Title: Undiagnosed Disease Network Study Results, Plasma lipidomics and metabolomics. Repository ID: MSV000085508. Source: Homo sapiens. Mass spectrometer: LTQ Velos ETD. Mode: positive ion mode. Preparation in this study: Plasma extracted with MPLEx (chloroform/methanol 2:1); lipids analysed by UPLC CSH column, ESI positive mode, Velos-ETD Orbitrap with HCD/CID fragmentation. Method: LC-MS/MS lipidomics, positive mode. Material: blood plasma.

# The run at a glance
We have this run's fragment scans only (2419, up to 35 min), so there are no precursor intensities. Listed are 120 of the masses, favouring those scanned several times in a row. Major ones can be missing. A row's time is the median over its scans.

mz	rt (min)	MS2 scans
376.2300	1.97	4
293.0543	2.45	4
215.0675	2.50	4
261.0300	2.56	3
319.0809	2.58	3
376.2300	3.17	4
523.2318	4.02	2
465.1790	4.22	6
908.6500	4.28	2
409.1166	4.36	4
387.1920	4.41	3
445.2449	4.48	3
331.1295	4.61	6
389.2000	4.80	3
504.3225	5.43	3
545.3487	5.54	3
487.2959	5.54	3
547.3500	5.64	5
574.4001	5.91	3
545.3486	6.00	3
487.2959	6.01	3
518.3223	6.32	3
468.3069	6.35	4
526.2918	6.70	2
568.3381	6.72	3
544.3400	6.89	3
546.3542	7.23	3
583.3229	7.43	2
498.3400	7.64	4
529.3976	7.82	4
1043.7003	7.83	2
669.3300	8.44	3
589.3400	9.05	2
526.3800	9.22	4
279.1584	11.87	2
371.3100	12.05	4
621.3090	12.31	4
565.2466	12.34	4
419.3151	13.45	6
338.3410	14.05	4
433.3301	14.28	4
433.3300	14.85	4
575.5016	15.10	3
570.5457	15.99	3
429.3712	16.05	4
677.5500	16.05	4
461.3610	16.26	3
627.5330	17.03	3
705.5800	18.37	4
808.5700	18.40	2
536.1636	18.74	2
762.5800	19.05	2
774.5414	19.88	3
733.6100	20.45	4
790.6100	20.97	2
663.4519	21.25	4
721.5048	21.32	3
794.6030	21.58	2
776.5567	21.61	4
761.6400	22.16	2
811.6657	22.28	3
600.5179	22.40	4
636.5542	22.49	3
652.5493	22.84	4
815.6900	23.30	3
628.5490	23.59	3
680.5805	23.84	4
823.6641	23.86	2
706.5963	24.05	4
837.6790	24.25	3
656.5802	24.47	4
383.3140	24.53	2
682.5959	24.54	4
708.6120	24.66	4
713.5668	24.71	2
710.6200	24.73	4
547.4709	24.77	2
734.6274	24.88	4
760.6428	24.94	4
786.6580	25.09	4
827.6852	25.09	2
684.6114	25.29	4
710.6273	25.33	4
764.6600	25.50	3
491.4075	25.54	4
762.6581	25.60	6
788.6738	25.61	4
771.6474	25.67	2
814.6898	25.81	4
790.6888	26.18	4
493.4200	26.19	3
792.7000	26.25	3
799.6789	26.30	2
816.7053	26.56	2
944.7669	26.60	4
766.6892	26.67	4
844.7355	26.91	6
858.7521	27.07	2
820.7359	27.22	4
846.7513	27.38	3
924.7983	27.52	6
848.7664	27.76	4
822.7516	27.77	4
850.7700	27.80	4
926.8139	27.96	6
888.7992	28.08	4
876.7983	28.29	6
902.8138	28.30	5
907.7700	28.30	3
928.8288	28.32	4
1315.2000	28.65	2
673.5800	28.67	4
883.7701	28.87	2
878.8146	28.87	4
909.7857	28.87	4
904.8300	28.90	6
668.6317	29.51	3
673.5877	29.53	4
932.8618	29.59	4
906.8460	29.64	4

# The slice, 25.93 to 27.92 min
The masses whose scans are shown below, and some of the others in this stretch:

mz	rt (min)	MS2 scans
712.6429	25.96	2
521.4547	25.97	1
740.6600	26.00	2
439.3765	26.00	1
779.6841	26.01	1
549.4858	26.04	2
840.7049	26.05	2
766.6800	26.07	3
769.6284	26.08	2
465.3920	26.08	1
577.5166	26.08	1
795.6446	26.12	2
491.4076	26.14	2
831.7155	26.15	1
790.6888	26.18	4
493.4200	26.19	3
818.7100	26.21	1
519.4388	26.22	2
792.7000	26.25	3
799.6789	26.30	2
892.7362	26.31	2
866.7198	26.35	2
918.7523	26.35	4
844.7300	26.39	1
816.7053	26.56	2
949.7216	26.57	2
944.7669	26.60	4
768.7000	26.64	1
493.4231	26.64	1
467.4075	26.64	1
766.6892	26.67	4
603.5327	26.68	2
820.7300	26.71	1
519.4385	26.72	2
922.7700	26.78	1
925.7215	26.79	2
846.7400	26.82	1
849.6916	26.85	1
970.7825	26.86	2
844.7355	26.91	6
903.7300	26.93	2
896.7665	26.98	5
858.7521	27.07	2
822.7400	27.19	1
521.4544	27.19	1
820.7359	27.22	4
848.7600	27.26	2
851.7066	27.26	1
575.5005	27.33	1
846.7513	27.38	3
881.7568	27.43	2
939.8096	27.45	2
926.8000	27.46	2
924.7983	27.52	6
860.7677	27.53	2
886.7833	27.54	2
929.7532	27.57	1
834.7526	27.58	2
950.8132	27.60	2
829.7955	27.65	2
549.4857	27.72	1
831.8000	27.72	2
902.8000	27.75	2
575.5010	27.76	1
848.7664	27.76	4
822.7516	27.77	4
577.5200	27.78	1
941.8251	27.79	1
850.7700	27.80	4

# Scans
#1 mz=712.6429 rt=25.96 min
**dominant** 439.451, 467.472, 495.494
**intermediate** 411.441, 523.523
Ion formula probably C43H86NO6+. A better scan would help confirm this.

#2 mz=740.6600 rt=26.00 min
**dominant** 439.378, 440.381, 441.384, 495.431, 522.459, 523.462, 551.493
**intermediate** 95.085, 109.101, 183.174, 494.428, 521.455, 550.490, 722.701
Fragments with one fitting formula: 109.101 C8H13+, 95.085 C7H11+. Formula: undetermined. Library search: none.

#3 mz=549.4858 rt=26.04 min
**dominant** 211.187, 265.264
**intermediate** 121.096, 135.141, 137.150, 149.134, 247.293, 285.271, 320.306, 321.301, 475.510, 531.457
The ion is C35H65O4+. A better scan would help confirm this.

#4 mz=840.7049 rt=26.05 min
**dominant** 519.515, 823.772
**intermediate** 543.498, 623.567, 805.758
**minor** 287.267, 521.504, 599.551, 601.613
Ion formula probably C53H94NO6+. A better scan would help confirm this.

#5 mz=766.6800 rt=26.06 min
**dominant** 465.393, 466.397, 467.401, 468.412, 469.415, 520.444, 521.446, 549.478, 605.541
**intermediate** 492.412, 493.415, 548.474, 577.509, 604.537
Ion formula probably C47H90NO6+. What was isolated is the M+2 isotope of that ion.

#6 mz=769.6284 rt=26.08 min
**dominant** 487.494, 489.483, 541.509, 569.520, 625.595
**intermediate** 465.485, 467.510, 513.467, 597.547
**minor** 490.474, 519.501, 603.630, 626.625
The ion is C47H86NaO6+. A better scan would help confirm this.

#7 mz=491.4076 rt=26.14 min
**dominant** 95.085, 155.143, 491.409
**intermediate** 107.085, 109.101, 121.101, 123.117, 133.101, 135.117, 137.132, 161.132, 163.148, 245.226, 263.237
The ion is C31H55O4+. Likely class: Glycerolipids.
Peaks: 491.409 C31H55O4+ (precursor) | 263.237 C18H31O+ | 245.226 C18H29+ | 163.148 C12H19+ | 161.132 C12H17+ | 155.143 C10H19O+ | 137.132 C10H17+ | 135.117 C10H15+ | 133.101 C10H13+ | 123.117 C9H15+ | 121.101 C9H13+ | 109.101 C8H13+ | 107.085 C8H11+ | 95.085 C7H11+

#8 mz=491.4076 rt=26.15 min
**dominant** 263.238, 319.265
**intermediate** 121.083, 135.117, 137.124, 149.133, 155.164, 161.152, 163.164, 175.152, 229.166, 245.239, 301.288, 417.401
The ion is C31H55O4+. A better scan would help confirm this.

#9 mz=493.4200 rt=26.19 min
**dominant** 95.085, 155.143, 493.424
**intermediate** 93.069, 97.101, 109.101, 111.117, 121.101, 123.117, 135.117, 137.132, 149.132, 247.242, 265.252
Fragments with one fitting formula: 155.143 C10H19O+, 149.132 C11H17+, 137.132 C10H17+, 135.117 C10H15+, 123.117 C9H15+, 121.101 C9H13+, 111.117 C8H15+, 109.101 C8H13+, 97.101 C7H13+, 95.085 C7H11+, 93.069 C7H9+. Candidate ion formulas, none certain: C26H57N2O6+, score 0.13. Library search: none.

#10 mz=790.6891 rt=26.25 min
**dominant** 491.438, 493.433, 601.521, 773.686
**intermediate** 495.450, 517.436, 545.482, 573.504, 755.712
Ion formula probably C49H92NO6+. A better scan would help confirm this.

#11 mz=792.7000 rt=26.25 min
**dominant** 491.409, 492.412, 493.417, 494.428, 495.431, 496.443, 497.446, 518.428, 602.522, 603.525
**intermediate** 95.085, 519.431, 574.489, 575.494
Fragments with one fitting formula: 95.085 C7H11+. Formula: undetermined. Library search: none.

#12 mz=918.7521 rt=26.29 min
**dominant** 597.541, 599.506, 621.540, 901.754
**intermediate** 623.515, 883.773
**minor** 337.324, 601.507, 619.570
The ion is C59H100NO6+. A better scan would help confirm this.

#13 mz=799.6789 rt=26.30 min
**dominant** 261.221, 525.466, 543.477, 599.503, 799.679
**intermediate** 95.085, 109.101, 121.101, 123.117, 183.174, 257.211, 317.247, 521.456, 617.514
Likely formula C51H90O6 ([M+H]+, ion C51H91O6+). Likely class: Glycerolipids.
Peaks: 799.679 C51H91O6+ (precursor) | 617.514 C39H69O5+ | 599.503 C39H67O4+ | 543.477 C36H63O3+ | 525.466 C36H61O2+ | 521.456 C33H61O4+ | 317.247 C21H33O2+ | 261.221 C18H29O+ | 257.211 C15H29O3+ | 183.174 C12H23O+ | 123.117 C9H15+ | 121.101 C9H13+ | 109.101 C8H13+ | 95.085 C7H11+

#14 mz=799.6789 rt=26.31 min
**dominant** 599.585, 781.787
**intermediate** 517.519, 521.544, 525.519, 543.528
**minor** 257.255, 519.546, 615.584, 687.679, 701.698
Ion formula probably C51H91O6+. Another ion of the same compound would help confirm this. Much of the strong signal is not assigned to this ion.

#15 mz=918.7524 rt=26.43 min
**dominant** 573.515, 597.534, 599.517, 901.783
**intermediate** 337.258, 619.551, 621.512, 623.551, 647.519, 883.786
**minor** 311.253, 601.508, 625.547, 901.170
Ion formula probably C59H100NO6+.

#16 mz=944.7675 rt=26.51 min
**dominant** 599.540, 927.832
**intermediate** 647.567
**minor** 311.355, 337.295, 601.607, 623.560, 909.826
Ion formula probably C61H102NO6+.
Peaks: 599.540 C40H71O3+

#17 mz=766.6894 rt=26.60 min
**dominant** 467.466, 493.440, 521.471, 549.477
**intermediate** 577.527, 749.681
Ion formula probably C47H92NO6+.

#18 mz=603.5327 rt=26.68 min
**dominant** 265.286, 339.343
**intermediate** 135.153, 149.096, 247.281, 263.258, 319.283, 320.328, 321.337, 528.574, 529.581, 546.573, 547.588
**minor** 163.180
Ion formula probably C39H71O4+.

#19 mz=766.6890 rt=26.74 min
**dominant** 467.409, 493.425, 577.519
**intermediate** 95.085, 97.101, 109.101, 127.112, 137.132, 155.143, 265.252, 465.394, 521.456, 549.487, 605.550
Lipid: TG 44:1 (C47H88O6, [M+NH4]+). Only the total of carbons and double bonds is known.
Peaks: 605.550 C39H73O4+ | 577.519 C37H69O4+ | 549.487 C35H65O4+ | 521.456 C33H61O4+ | 493.425 C31H57O4+ | 467.409 C29H55O4+ | 465.394 C29H53O4+ | 265.252 C18H33O+ | 155.143 C10H19O+ | 137.132 C10H17+ | 127.112 C8H15O+ | 109.101 C8H13+ | 97.101 C7H13+ | 95.085 C7H11+

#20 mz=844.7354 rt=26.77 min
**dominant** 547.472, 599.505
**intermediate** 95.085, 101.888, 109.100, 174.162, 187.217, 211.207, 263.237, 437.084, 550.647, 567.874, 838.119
Lipid: TG 50:4 (C53H94O6, [M+NH4]+). Only the total of carbons and double bonds is known.
Peaks: 547.472 C35H63O4+ | 263.237 C18H31O+ | 109.100 C8H13+ | 95.085 C7H11+

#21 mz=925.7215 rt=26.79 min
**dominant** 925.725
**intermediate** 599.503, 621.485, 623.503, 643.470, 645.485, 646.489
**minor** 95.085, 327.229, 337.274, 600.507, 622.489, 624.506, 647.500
Likely formula C59H98O6 ([M+Na]+, ion C59H98NaO6+). Likely class: Glycerolipids.
Peaks: 925.725 C59H98NaO6+ (precursor) | 623.503 C41H67O4+ | 599.503 C39H67O4+ | 337.274 C21H37O3+ | 327.229 C20H32NaO2+ | 95.085 C7H11+

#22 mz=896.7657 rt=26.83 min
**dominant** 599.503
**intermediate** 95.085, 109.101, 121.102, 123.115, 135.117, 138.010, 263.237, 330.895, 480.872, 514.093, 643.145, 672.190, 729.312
triacylglycerol; TG 54:6; C57H98O6; [M+NH4]+.
Peaks: 599.503 C39H67O4+ | 263.237 C18H31O+ | 135.117 C10H15+ | 121.102 C9H13+ | 109.101 C8H13+ | 95.085 C7H11+

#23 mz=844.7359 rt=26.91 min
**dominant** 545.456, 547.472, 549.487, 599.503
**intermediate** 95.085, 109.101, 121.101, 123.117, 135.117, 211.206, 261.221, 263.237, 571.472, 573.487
Level 3: TG 50:4 | C53H94O6 | [M+NH4]+. Only the total of carbons and double bonds is known.
Peaks: 599.503 C39H67O4+ | 573.487 C37H65O4+ | 571.472 C37H63O4+ | 549.487 C35H65O4+ | 547.472 C35H63O4+ | 545.456 C35H61O4+ | 263.237 C18H31O+ | 261.221 C18H29O+ | 211.206 C14H27O+ | 135.117 C10H15+ | 123.117 C9H15+ | 121.101 C9H13+ | 109.101 C8H13+ | 95.085 C7H11+

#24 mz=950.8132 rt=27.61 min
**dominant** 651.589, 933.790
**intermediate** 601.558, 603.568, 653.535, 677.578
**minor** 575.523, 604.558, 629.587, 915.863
Likely formula C61H104O6 ([M+NH4]+, ion C61H108NO6+). Likely class: Glycerolipids. A better scan would help confirm this.
Peaks: 933.790 C61H105O6+ (NH3 lost) | 653.535 C42H71NO4+• | 651.589 C41H79O5+ | 603.568 C40H75O3+ | 601.558 C43H71N+•

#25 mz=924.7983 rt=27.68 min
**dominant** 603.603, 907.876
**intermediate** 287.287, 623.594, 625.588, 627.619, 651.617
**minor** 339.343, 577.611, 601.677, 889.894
The ion is C59H106NO6+. A better scan would help confirm this.

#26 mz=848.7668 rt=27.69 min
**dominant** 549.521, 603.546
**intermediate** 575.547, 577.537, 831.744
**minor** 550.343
The ion is C53H102NO6+. A better scan would help confirm this.

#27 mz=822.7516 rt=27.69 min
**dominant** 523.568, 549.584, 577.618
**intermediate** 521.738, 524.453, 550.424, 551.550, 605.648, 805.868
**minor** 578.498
Ion formula probably C51H100NO6+. A better scan would help confirm this.

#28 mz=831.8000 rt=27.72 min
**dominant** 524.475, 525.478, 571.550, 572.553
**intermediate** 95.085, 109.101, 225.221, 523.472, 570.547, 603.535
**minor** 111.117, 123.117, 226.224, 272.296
Fragments with one fitting formula: 109.101 C8H13+, 95.085 C7H11+. Formula: undetermined. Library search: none.

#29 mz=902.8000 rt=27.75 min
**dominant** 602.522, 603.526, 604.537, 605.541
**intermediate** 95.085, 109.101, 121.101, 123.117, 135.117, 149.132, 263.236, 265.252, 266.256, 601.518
Fragments with one fitting formula: 149.132 C11H17+, 135.117 C10H15+, 123.117 C9H15+, 121.101 C9H13+, 109.101 C8H13+, 95.085 C7H11+. Formula: undetermined. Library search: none.

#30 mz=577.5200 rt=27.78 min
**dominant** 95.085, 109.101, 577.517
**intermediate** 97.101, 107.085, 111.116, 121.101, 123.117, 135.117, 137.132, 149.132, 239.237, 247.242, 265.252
Likely formula C37H70O5 ([M+H-H2O]+, ion C37H69O4+). Likely class: Glycerolipids.
Peaks: 577.517 C37H69O4+ (precursor) | 265.252 C18H33O+ | 247.242 C18H31+ | 239.237 C16H31O+ | 149.132 C11H17+ | 137.132 C10H17+ | 135.117 C10H15+ | 123.117 C9H15+ | 121.101 C9H13+ | 111.116 C8H15+ | 109.101 C8H13+ | 107.085 C8H11+ | 97.101 C7H13+ | 95.085 C7H11+

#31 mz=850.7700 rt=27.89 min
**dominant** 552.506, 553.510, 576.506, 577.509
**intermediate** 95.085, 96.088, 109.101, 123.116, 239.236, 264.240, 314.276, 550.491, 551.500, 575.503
Fragments with one fitting formula: 123.116 C9H15+, 109.101 C8H13+, 95.085 C7H11+. Formula: undetermined. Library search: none.

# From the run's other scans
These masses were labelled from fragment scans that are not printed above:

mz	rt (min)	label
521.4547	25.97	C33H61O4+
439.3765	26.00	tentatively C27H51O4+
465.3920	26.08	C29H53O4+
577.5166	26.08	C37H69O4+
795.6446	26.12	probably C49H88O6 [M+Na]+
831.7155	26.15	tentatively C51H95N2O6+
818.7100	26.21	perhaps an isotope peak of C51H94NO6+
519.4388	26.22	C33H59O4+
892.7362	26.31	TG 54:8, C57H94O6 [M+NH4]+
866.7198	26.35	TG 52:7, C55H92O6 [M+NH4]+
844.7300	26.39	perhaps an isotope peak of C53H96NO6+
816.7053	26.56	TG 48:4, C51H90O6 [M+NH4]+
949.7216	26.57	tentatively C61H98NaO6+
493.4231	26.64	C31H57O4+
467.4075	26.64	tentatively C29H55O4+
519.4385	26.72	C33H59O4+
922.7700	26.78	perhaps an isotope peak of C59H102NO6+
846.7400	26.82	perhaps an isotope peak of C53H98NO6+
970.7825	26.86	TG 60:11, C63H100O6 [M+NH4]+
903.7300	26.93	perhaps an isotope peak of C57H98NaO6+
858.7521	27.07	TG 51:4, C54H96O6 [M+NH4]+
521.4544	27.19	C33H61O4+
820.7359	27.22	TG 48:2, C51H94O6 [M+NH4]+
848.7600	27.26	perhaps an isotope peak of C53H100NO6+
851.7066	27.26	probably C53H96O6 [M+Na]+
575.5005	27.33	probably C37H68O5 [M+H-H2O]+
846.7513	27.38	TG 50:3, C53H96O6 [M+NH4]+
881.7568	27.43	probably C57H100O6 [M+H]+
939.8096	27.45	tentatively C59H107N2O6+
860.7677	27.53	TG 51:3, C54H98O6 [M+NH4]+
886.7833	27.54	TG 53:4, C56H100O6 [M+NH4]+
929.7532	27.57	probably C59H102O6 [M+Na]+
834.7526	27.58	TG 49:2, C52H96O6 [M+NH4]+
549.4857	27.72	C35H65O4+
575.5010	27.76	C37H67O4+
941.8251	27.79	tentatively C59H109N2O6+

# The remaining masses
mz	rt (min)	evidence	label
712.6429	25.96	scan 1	tentatively C43H86NO6+
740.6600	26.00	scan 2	unknown
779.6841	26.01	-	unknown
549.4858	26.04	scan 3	probably C35H65O4+
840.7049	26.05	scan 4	tentatively C53H94NO6+
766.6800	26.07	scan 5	perhaps an isotope peak of C47H90NO6+
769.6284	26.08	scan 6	probably C47H86NaO6+
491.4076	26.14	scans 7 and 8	C31H55O4+
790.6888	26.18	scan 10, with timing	probably [M+NH4]+ of the molecule that gives 795.6446 (C49H88O6)
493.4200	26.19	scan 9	unknown
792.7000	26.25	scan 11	unknown
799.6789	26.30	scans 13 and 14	probably C51H90O6 [M+H]+
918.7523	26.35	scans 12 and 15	probably C59H100NO6+
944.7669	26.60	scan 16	tentatively C61H102NO6+
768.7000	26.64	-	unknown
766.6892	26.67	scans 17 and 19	TG 44:1, C47H88O6 [M+NH4]+
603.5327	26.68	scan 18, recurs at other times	tentatively C39H71O4+ (perhaps background, or a peak's tail)
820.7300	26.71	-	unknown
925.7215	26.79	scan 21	probably C59H98O6 [M+Na]+
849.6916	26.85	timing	probably [M+Na]+ of the molecule that gives 844.7355 (TG 50:4)
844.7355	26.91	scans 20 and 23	TG 50:4, C53H94O6 [M+NH4]+
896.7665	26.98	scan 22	TG 54:6, C57H98O6 [M+NH4]+
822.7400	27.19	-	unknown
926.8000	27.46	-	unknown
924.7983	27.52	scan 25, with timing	probably [M+NH4]+ of the molecule that gives 929.7532 (C59H102O6)
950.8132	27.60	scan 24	probably C61H104O6 [M+NH4]+
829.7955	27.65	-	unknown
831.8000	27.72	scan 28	unknown
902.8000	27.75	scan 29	unknown
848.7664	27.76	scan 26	probably C53H102NO6+
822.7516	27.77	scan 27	tentatively C51H100NO6+
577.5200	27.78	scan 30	probably C37H70O5 [M+H-H2O]+
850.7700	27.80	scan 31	unknown

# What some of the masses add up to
- At 26.12 min, 2 masses probably come from one molecule, C49H88O6: 795.6446 [M+Na]+ and 790.6888 [M+NH4]+.
- At 26.91 min, 2 masses probably come from one molecule, TG 50:4 (C53H94O6): 844.7355 [M+NH4]+ and 849.6916 [M+Na]+.
- At 27.57 min, 2 masses probably come from one molecule, C59H102O6: 929.7532 [M+Na]+ and 924.7983 [M+NH4]+.